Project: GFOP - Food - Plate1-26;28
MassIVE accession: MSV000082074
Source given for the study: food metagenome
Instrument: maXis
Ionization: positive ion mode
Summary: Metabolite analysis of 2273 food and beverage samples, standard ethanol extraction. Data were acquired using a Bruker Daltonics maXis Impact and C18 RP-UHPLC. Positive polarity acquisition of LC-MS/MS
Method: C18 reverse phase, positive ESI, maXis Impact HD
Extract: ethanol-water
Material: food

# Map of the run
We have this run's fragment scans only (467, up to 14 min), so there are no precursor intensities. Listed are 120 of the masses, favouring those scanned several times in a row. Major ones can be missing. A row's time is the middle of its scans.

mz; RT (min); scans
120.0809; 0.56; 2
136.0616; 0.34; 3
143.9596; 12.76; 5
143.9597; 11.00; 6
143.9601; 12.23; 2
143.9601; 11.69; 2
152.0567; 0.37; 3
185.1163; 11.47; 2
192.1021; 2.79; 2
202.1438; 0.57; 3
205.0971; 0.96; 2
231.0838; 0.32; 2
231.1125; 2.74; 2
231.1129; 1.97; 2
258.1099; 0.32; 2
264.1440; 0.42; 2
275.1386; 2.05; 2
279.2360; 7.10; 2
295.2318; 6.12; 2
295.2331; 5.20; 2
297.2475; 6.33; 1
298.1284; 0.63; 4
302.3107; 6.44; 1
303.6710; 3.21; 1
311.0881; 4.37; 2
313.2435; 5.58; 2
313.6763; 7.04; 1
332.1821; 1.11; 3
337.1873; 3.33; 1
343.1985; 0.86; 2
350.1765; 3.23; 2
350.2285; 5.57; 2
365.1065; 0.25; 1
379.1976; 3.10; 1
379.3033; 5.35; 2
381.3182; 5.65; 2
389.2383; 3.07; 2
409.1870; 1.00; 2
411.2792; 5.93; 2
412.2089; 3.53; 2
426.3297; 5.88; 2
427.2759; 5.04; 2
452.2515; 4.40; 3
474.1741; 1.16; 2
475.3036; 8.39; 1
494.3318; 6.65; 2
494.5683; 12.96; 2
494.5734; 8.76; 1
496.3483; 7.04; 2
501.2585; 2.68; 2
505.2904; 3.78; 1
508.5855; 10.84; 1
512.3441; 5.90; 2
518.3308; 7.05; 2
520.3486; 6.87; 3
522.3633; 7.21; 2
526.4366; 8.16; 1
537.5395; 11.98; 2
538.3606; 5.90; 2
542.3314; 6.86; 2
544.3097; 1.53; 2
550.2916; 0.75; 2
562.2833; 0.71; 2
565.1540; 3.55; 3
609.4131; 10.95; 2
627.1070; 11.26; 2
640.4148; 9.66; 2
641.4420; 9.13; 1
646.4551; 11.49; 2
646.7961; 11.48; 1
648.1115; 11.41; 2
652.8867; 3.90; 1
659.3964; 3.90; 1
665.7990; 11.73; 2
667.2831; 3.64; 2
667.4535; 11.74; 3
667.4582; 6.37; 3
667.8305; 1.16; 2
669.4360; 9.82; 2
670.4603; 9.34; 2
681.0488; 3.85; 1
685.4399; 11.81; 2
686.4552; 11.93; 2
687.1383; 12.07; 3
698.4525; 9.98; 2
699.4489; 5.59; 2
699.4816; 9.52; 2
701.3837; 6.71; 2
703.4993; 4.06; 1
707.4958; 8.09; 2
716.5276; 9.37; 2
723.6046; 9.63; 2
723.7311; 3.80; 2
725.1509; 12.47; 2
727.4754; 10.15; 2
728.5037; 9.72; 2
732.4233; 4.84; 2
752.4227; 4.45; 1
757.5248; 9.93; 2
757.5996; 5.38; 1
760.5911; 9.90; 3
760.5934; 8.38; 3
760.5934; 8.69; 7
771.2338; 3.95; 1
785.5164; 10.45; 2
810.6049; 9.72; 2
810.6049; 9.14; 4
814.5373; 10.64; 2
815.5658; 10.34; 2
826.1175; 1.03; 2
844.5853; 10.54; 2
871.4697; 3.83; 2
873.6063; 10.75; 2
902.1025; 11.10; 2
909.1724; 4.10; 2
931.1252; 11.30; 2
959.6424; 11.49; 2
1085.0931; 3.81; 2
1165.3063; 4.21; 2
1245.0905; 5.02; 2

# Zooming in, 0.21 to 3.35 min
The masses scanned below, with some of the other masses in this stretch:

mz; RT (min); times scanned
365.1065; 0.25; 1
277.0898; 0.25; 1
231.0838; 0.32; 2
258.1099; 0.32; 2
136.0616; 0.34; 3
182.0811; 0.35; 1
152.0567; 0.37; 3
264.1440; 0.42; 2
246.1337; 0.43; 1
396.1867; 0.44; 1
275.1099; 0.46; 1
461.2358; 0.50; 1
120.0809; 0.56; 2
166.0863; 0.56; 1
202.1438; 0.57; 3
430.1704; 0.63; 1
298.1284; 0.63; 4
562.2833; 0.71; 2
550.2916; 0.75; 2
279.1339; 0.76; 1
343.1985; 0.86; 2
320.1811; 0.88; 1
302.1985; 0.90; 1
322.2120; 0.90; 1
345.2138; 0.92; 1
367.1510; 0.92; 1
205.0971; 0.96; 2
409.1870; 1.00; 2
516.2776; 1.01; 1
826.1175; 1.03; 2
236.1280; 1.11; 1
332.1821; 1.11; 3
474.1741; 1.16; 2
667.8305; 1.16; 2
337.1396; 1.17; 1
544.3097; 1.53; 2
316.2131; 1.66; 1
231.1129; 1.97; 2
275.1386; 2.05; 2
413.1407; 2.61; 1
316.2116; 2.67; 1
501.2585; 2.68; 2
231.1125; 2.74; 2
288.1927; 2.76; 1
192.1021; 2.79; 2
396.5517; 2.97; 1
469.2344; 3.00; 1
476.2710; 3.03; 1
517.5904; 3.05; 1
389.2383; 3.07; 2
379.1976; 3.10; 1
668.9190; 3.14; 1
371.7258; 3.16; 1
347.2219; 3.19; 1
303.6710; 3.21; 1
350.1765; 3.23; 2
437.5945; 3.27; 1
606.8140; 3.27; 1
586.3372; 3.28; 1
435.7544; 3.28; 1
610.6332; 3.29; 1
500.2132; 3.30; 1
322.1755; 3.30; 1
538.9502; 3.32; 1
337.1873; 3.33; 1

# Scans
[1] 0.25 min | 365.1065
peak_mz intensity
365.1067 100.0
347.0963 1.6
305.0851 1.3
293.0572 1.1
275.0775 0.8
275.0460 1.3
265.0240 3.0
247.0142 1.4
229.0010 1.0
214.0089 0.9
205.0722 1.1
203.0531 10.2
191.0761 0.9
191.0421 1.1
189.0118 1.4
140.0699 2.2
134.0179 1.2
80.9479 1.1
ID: Ion C12H22NaO11+, likely [M+Na]+ of C12H22O11; structure open.

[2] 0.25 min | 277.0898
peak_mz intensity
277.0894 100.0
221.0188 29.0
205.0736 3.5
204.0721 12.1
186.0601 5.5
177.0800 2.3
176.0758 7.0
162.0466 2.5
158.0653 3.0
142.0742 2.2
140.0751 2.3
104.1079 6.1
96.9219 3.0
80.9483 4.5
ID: Composition C9H18NaO8+; not identified further. This ion alone may not settle the call.

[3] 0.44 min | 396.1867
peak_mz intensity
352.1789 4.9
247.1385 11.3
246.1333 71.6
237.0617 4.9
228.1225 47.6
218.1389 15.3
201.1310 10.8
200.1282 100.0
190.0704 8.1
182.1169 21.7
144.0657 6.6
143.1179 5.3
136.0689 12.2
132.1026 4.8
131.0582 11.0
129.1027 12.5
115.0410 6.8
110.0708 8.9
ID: Ion C16H30NO10+, likely [M+H]+ of C16H29NO10; structure open. Confidence 0.77.
Peak assignments: 132.1026: C6H14NO2+; 144.0657: C6H10NO3+; 182.1169: C10H16NO2+; 190.0704: C7H12NO5+; 200.1282: C10H18NO3+ (loss of C6H12O7); 218.1389: C10H20NO4+ (loss of C6H10O6); 228.1225: C11H18NO4+ (loss of C5H12O6); 237.0617: C8H13O8+ (loss of C8H17NO2); 246.1333: C11H20NO5+ (loss of C5H10O5)

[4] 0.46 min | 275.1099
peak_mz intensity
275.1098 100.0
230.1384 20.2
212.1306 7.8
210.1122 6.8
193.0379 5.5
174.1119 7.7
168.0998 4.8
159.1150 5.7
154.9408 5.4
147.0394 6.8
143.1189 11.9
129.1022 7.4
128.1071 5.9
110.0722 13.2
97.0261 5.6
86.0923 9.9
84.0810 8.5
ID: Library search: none. Formula: undetermined. Low-mass fragments fit 84.0810 C5H10N+. Often a marker: 84.0810 (lysine or pipecolate immonium); isomers are possible.

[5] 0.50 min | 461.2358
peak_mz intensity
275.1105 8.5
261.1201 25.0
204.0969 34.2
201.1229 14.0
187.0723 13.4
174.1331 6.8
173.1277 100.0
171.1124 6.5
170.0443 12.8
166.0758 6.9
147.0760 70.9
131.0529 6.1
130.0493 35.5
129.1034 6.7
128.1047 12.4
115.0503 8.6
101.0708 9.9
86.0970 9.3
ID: Ion C18H33N6O8+, likely [M+H]+ of C18H32N6O8; structure open. This scan alone may not settle the call. Confidence 0.74.
Peak assignments: 86.0970: C5H12N+; 101.0708: C4H9N2O+; 115.0503: C4H7N2O2+; 130.0493: C5H8NO3+; 147.0760: C5H11N2O3+; 170.0443: C7H8NO4+; 171.1124: C8H15N2O2+; 173.1277: C8H17N2O2+; 201.1229: C9H17N2O3+; 261.1201: C9H17N4O5+; 275.1105: C8H15N6O5+ (loss of C10H18O3)

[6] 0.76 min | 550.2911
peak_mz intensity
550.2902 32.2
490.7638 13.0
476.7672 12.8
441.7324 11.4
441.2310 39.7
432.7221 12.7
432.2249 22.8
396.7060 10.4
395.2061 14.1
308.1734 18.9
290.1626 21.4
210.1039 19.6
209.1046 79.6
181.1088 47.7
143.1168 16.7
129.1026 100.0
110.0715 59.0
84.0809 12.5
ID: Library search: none. Formula: undetermined. Low-mass fragments fit 84.0809 C5H10N+.

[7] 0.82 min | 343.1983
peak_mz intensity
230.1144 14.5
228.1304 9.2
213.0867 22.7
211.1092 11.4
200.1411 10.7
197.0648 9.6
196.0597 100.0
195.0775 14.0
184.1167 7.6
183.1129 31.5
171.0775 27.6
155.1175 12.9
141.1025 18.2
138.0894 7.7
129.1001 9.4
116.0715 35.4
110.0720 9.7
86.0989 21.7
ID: Tentatively Leu-Asn-Pro, CC(C)CC(N)C(=O)NC(CC(N)=O)C(=O)N1CCCC1C(=O)O or a related isomer (C15H26N4O5, [M+H]+). Confidence 0.52.
Peak assignments: 110.0720: C5H8N3+; 116.0715: C5H10NO2+; 141.1025: C7H13N2O+; 155.1175: C8H15N2O+ (loss of C7H12N2O4); 171.0775: C7H11N2O3+ (loss of C8H16N2O2); 183.1129: C9H15N2O2+ (loss of C6H12N2O3); 195.0775: C9H11N2O3+ (loss of C6H16N2O2); 196.0597: C9H10NO4+ (loss of C6H17N3O); 211.1092: C10H15N2O3+ (loss of C5H12N2O2); 213.0867: C9H13N2O4+ (loss of C6H14N2O); 230.1144: C9H16N3O4+ (loss of C6H11NO)
Candidates for C15H26N4O5 [M+H]+, with the chance of each: Leu-Asn-Pro, CC(C)CC(N)C(=O)NC(CC(N)=O)C(=O)N1CCCC1C(=O)O, p=0.15; Ile-Asn-Pro, CCC(C)C(N)C(=O)NC(CC(N)=O)C(=O)N1CCCC1C(=O)O, p=0.07; none of these, p=0.78

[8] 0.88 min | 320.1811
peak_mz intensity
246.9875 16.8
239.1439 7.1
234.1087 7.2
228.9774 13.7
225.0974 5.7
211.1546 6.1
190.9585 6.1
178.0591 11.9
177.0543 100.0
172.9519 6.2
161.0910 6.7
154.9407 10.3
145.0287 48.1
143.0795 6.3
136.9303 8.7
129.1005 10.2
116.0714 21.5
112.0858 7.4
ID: Ion C13H26N3O6+, likely [M+H]+ of C13H25N3O6; structure open. This scan alone may not settle the call. Confidence 0.87.
Peak assignments: 116.0714: C5H10NO2+; 145.0287: C9H5O2+; 161.0910: C6H13N2O3+ (loss of C7H13NO3); 177.0543: C10H9O3+; 234.1087: C8H16N3O5+ (loss of C5H10O)
Candidates for C13H25N3O6 [M+H]+, with the chance of each: Ser-Thr-Ile, CCC(C)C(NC(=O)C(NC(=O)C(N)CO)C(C)O)C(=O)O, p=0.09; Ser-Thr-Leu, CC(C)CC(NC(=O)C(NC(=O)C(N)CO)C(C)O)C(=O)O, p=0.08; none of these, p=0.83

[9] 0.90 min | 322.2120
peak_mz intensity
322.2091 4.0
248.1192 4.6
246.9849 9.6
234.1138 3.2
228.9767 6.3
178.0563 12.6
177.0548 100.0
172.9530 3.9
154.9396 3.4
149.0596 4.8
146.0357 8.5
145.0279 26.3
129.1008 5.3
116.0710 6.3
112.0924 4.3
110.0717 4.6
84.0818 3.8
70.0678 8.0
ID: [M+H]+ of C17H27N3O3; best candidate, uncertain: COc1cc(C=CC(=O)NCCCCNCCCN)ccc1O. Confidence 0.54.
Peak assignments: 110.0717: C5H8N3+; 116.0710: C5H10NO2+; 145.0279: C9H5O2+; 146.0357: C7H4N3O+; 149.0596: C9H9O2+ (loss of C8H19N3O); 177.0548: C10H9O3+ (loss of C7H19N3); 322.2091: C17H28N3O3+ (precursor)
Candidates for C17H27N3O3 [M+H]+, with the chance of each: COc1cc(C=CC(=O)NCCCCNCCCN)ccc1O, p=0.54; COc1cc(C=CC(=O)NCCCNCCCCN)ccc1O (in silico), p=0.05; none of these, p=0.41

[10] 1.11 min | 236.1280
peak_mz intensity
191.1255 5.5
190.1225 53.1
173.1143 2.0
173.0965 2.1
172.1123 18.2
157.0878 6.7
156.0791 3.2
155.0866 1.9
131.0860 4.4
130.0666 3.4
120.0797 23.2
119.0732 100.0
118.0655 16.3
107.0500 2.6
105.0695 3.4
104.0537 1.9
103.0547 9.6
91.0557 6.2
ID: Ion C13H18NO3+, likely [M+H]+ of C13H17NO3; structure open. Confidence 0.94. Class: Carboxylic acids and derivatives.
Peak assignments: 103.0547: C8H7+ (loss of C5H11NO3); 118.0655: C8H8N+ (loss of C5H10O3); 119.0732: C8H9N+•; 131.0860: C10H11+ (loss of C3H7NO3); 172.1123: C12H14N+ (loss of CH2O2 + H2O); 190.1225: C12H16NO+ (loss of CH2O2)
Candidates for C13H17NO3 [M+H]+, with the chance of each: CC(=O)C(C)NC(Cc1ccccc1)C(=O)O (in silico), p=0.19; none of these, p=0.81

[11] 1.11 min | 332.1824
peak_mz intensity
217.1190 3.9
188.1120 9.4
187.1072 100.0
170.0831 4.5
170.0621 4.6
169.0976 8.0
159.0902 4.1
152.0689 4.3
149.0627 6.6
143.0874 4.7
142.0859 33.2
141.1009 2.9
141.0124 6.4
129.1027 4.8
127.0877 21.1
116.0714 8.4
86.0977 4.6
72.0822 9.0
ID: Tentatively Asp-Val-Val, CC(C)C(NC(=O)C(NC(=O)C(N)CC(=O)O)C(C)C)C(=O)O or a related isomer (C14H25N3O6, [M+H]+). Confidence 0.60. Class: Polypeptides.
Peak assignments: 116.0714: C5H10NO2+; 127.0877: C6H11N2O+; 129.1027: C6H13N2O+; 142.0859: C7H12NO2+ (loss of C7H14N2O4); 169.0976: C8H13N2O2+ (loss of C6H13NO4); 187.1072: C8H15N2O3+ (loss of C6H11NO3)

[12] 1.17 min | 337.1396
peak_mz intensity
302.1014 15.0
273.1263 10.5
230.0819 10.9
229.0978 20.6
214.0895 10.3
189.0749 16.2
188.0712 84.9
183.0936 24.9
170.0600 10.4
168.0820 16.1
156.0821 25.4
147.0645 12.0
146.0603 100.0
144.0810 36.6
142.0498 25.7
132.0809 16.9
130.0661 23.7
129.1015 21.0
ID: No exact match. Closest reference: 1-beta-D-Glucopyranosyl-L-tryptophan, NC(Cc1cn(C2OC(CO)C(O)C(O)C2O)c2ccccc12)C(=O)O ([M+H]+ 367.1500), shifted by -30.0106 (-CH2O). Ion C16H21N2O6+, neutral C16H20N2O6. Treat the relationship as a lead only.
Peak assignments: 130.0661: C9H8N+; 132.0809: C9H10N+; 142.0498: C6H8NO3+ (loss of C10H13NO3); 144.0810: C10H10N+ (loss of C6H11NO6); 146.0603: C9H8NO+ (loss of C7H13NO5); 170.0600: C11H8NO+ (loss of C5H13NO5); 188.0712: C11H10NO2+ (loss of C5H11NO4); 229.0978: C13H13N2O2+ (loss of C3H8O4); 230.0819: C13H12NO3+ (loss of C3H9NO3); 302.1014: C16H16NO5+ (loss of H2O + NH3)

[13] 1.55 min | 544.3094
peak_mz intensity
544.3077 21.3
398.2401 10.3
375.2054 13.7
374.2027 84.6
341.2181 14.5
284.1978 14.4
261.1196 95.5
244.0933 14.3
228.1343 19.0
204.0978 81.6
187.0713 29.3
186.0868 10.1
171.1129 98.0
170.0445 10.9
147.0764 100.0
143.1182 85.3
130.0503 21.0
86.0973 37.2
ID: Ion C23H42N7O8+, likely [M+H]+ of C23H41N7O8; structure open. Confidence 1.00.
Peak assignments: 86.0973: C5H12N+; 130.0503: C5H8NO3+; 143.1182: C7H15N2O+; 147.0764: C5H11N2O3+; 170.0445: C7H8NO4+; 171.1129: C8H15N2O2+; 186.0868: C7H12N3O3+; 187.0713: C7H11N2O4+; 204.0978: C7H14N3O4+; 228.1343: C10H18N3O3+; 261.1196: C9H17N4O5+; 284.1978: C14H26N3O3+; 374.2027: C15H28N5O6+ (loss of C8H14N2O2); 398.2401: C18H32N5O5+ (loss of C5H10N2O3); 544.3077: C23H42N7O8+ (precursor)

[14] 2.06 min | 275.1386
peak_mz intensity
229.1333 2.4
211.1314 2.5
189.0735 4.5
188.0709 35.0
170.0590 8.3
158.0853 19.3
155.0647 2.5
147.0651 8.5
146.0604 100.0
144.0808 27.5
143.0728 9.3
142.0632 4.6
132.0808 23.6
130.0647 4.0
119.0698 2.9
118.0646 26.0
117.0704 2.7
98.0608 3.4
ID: Tentatively 3-(1H-indol-3-yl)-2-(2-methylpropanamido)propanoic acid, CC(C)C(=O)NC(Cc1c[nH]c2ccccc12)C(=O)O or a related isomer (C15H18N2O3, [M+H]+). Confidence 0.52.
Peak assignments: 118.0646: C8H8N+ (loss of C7H11NO3); 130.0647: C9H8N+ (loss of C6H11NO3); 132.0808: C9H10N+ (loss of C6H9NO3); 144.0808: C10H10N+ (loss of C5H9NO3); 146.0604: C9H8NO+ (loss of C6H11NO2); 170.0590: C11H8NO+ (loss of C4H11NO2); 188.0709: C11H10NO2+ (loss of C4H9NO)

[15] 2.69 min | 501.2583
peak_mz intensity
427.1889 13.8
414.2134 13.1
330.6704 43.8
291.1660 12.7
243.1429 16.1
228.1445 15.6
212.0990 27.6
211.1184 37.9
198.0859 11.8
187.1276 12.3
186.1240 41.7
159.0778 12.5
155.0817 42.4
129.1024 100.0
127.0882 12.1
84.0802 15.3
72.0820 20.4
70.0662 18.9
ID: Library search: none. Formula: undetermined. Low-mass fragments fit 84.0802 C5H10N+, 70.0662 C4H8N+. Often a marker: 84.0802 (lysine or pipecolate immonium), 70.0662 (proline immonium); isomers are possible.

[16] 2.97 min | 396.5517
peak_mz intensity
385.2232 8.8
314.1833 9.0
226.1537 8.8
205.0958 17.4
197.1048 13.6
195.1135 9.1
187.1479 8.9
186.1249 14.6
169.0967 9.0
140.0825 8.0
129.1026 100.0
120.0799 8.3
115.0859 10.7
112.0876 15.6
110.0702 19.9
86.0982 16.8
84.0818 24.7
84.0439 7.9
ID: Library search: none. Formula: undetermined. Low-mass fragments fit 129.1026 C6H13N2O+, 115.0859 C5H11N2O+, 84.0818 C5H10N+, 84.0439 C4H6NO+. Often a marker: 84.0818 (lysine or pipecolate immonium); isomers are possible.

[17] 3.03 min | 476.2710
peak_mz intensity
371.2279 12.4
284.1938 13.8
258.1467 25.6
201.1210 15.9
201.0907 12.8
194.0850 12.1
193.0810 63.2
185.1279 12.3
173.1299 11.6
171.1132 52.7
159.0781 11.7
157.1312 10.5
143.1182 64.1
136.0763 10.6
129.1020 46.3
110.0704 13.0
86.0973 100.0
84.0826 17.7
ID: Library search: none. Formula: undetermined. Low-mass fragments fit 136.0763 C8H10NO+, 86.0973 C5H12N+. Often a marker: 86.0973 (leucine or isoleucine immonium); isomers are possible.

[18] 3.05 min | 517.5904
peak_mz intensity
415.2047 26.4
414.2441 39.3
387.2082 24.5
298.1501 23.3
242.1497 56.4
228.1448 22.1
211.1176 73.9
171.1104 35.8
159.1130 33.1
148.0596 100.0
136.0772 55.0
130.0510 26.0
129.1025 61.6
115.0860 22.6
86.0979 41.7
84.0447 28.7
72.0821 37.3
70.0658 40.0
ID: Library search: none. Formula: undetermined. Low-mass fragments fit 115.0860 C5H11N2O+, 84.0447 C4H6NO+, 70.0658 C4H8N+. Often a marker: 84.0447 (glutamate or glutamine fragment), 70.0658 (proline immonium); isomers are possible.

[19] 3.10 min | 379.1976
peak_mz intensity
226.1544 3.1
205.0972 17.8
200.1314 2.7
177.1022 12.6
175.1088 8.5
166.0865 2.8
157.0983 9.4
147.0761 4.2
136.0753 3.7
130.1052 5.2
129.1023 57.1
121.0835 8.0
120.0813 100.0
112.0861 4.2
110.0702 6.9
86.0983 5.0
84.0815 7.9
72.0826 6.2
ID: Ion C18H27N4O5+, likely [M+H]+ of C18H26N4O5; structure open. Confidence 0.91. Class: Polypeptides.
Peak assignments: 84.0815: C5H10N+; 112.0861: C5H10N3+; 120.0813: C8H10N+; 129.1023: C6H13N2O+; 147.0761: C5H11N2O3+; 157.0983: C7H13N2O2+; 175.1088: C7H15N2O3+; 177.1022: C10H13N2O+; 205.0972: C11H13N2O2+ (loss of C7H14N2O3)
Candidates for C18H26N4O5 [M+H]+, with the chance of each: CC(C)C(NC(=O)CN)C(=O)NCC(=O)NC(Cc1ccccc1)C(=O)O (in silico), p=0.21; none of these, p=0.79

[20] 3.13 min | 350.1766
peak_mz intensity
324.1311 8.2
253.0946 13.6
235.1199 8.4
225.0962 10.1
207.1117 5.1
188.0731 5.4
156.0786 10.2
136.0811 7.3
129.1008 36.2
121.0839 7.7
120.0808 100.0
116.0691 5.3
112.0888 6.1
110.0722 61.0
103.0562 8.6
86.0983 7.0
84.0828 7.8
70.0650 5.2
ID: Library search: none. Formula: undetermined. Low-mass fragments fit 120.0808 C8H10N+, 70.0650 C4H8N+. Often a marker: 120.0808 (phenylalanine immonium); isomers are possible.

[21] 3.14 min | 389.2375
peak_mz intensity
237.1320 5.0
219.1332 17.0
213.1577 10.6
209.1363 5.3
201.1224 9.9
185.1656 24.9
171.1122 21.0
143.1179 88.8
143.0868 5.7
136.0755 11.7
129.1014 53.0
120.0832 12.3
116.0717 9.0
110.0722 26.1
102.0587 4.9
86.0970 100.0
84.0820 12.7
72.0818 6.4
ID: Ion C17H33N4O6+, likely [M+H]+ of C17H32N4O6; structure open. Confidence 0.97. Class: Polypeptides.
Peak assignments: 72.0818: C4H10N+; 86.0970: C5H12N+; 110.0722: C5H8N3+; 116.0717: C5H10NO2+; 129.1014: C6H13N2O+; 136.0755: C8H10NO+; 143.1179: C7H15N2O+; 171.1122: C8H15N2O2+; 185.1656: C10H21N2O+; 201.1224: C9H17N2O3+ (loss of C8H16N2O3); 219.1332: C9H19N2O4+ (loss of C8H14N2O2)

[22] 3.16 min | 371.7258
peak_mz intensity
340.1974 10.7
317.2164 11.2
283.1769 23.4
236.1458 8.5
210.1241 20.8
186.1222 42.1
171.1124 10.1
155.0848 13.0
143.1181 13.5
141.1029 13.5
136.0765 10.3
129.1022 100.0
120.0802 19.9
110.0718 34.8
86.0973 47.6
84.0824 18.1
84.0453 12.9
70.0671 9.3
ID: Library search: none. Formula: undetermined. Low-mass fragments fit 141.1029 C7H13N2O+, 136.0765 C8H10NO+, 120.0802 C8H10N+, 86.0973 C5H12N+, 84.0453 C4H6NO+. Often a marker: 120.0802 (phenylalanine immonium), 86.0973 (leucine or isoleucine immonium); isomers are possible.

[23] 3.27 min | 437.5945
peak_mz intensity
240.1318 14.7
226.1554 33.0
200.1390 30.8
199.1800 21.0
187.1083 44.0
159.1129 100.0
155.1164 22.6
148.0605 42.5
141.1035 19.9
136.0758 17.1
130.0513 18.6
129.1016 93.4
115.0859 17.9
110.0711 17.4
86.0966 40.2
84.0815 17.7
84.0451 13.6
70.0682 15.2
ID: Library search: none. Formula: undetermined. Low-mass fragments fit 115.0859 C5H11N2O+, 86.0966 C5H12N+, 84.0815 C5H10N+, 84.0451 C4H6NO+. Often a marker: 86.0966 (leucine or isoleucine immonium), 84.0815 (lysine or pipecolate immonium); isomers are possible.

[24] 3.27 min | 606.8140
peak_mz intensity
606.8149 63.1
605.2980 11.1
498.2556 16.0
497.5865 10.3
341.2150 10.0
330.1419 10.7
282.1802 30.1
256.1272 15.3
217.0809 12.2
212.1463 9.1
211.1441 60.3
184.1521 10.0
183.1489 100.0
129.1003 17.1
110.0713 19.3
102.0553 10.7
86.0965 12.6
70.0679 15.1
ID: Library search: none. Formula: undetermined. Low-mass fragments fit 102.0553 C4H8NO2+, 86.0965 C5H12N+.

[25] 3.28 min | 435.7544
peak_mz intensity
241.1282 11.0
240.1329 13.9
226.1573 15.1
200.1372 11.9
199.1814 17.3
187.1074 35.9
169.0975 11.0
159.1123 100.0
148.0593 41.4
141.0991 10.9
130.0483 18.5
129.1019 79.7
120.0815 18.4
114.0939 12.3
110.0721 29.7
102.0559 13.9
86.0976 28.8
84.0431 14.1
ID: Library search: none. Formula: undetermined. Low-mass fragments fit 120.0815 C8H10N+, 102.0559 C4H8NO2+. Often a marker: 120.0815 (phenylalanine immonium); isomers are possible.

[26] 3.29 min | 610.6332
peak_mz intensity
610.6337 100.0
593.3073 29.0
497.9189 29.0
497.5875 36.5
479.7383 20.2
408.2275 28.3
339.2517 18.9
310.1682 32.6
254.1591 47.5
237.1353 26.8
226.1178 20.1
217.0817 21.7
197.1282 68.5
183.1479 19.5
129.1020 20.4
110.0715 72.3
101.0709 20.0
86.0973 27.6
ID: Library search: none. Formula: undetermined. Low-mass fragments fit 101.0709 C4H9N2O+, 86.0973 C5H12N+. Often a marker: 86.0973 (leucine or isoleucine immonium); isomers are possible.

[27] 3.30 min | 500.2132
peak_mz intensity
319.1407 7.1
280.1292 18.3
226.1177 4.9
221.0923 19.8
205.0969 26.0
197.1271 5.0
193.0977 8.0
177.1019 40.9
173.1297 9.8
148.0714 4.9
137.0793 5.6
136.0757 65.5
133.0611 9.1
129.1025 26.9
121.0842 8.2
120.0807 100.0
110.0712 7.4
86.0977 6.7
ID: Tentative: Historphin (C24H29N5O7, [M+H]+), NC(Cc1ccc(O)cc1)C(=O)NCC(=O)NC(Cc1ccccc1)C(=O)NCC(=O)NCC(=O)O, or a close isomer.
Peak assignments: 120.0807: C8H10N+; 133.0611: C4H9N2O3+; 136.0757: C8H10NO+; 148.0714: C4H10N3O3+; 177.1019: C10H13N2O+; 193.0977: C10H13N2O2+; 205.0969: C11H13N2O2+; 221.0923: C11H13N2O3+; 280.1292: C13H18N3O4+; 319.1407: C15H19N4O4+ (loss of C9H11NO3)

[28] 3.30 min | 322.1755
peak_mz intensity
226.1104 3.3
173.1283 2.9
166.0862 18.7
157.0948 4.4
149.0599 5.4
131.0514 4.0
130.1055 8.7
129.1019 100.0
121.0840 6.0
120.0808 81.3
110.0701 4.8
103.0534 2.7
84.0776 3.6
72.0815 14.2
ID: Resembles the [M+H]+ spectrum of Valylphenylalanine (CC(C)C(N)C(=O)NC(Cc1ccccc1)C(=O)O, m/z 265.1547); the precursor differs by +C2H3NO. That gives C16H23N3O4 ([M+H]+). The scaffold is a hypothesis.
Peak assignments: 72.0815: C4H10N+; 103.0534: C8H7+; 120.0808: C8H10N+; 129.1019: C6H13N2O+ (loss of C10H11NO3); 149.0599: C9H9O2+ (loss of C7H15N3O2); 166.0862: C9H12NO2+ (loss of C7H12N2O2)

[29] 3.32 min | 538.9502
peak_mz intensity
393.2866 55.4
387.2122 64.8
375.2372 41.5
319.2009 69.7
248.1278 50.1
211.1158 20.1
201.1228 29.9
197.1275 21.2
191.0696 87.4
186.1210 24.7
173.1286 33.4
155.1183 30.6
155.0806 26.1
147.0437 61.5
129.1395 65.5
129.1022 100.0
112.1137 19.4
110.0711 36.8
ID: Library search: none. Formula: undetermined. Low-mass fragments fit 155.1183 C8H15N2O+, 129.1395 C7H17N2+.

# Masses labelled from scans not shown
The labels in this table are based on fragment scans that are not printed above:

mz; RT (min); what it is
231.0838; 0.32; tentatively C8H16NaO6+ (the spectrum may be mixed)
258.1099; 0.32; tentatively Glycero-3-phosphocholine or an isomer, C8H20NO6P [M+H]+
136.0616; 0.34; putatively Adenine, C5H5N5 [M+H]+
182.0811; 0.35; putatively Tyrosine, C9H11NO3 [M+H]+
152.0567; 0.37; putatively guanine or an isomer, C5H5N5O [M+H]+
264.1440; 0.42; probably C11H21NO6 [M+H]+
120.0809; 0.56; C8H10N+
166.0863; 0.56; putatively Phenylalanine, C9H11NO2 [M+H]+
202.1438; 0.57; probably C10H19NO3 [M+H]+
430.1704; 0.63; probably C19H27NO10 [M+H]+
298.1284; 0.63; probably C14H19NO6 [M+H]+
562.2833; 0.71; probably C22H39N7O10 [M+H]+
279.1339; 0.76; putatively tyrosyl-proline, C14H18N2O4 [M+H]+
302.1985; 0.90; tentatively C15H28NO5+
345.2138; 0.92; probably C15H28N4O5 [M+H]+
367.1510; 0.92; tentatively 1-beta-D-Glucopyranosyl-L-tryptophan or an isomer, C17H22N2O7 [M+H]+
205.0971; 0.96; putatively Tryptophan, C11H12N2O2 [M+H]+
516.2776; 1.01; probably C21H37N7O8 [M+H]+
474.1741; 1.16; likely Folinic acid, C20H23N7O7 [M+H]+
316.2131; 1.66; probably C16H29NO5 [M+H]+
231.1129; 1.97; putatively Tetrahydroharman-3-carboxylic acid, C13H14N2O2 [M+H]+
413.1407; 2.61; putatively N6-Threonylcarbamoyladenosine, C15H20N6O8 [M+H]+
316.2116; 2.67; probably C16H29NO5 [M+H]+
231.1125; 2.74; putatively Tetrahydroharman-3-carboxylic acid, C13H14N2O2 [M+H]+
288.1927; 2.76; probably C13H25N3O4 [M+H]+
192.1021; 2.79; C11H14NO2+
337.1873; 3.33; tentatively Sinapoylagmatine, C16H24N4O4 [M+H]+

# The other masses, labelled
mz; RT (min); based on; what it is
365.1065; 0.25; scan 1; probably C12H22O11 [M+Na]+
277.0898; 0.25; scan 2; probably C9H18NaO8+
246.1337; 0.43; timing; probably [M+H-H2O]+ of the molecule that gives 264.1440 (C11H21NO6)
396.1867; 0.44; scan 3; probably C16H29NO10 [M+H]+
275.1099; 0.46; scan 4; no label
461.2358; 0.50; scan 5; probably C18H32N6O8 [M+H]+
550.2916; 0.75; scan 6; no label
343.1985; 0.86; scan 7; tentatively Leu-Asn-Pro or an isomer, C15H26N4O5 [M+H]+
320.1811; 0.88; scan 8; probably C13H25N3O6 [M+H]+
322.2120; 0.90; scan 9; tentatively COc1cc(C=CC(=O)NCCCCNCCCN)ccc1O, C17H27N3O3 [M+H]+
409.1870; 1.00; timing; probably [2M+H]+ of the molecule that gives 205.0971 (putatively Tryptophan)
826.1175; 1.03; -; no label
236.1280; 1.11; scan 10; probably C13H17NO3 [M+H]+
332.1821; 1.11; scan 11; tentatively Asp-Val-Val or an isomer, C14H25N3O6 [M+H]+
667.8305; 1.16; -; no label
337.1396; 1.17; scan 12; probably C16H20N2O6 [M+H]+
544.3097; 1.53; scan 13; probably C23H41N7O8 [M+H]+
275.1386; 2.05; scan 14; tentatively 3-(1H-indol-3-yl)-2-(2-methylpropanamido)propanoic acid or an isomer, C15H18N2O3 [M+H]+
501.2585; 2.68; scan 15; no label
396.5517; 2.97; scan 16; no label
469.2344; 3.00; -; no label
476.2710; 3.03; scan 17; no label
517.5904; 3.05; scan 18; no label
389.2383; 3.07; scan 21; probably C17H32N4O6 [M+H]+
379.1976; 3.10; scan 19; probably C18H26N4O5 [M+H]+
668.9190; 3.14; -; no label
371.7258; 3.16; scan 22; no label
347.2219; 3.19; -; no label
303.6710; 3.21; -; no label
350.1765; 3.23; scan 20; no label
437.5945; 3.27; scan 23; no label
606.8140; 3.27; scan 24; no label
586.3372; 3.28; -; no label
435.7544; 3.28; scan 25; no label
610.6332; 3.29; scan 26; no label
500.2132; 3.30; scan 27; tentatively Historphin or an isomer, C24H29N5O7 [M+H]+
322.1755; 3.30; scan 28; probably C16H23N3O4 [M+H]+
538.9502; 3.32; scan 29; no label

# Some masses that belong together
- At 0.42 min, 2 masses probably come from one molecule, C11H21NO6: 264.1440 [M+H]+ and 246.1337 [M+H-H2O]+.
- At 0.96 min, 2 masses probably come from one molecule, putatively Tryptophan (C11H12N2O2): 205.0971 [M+H]+ and 409.1870 [2M+H]+.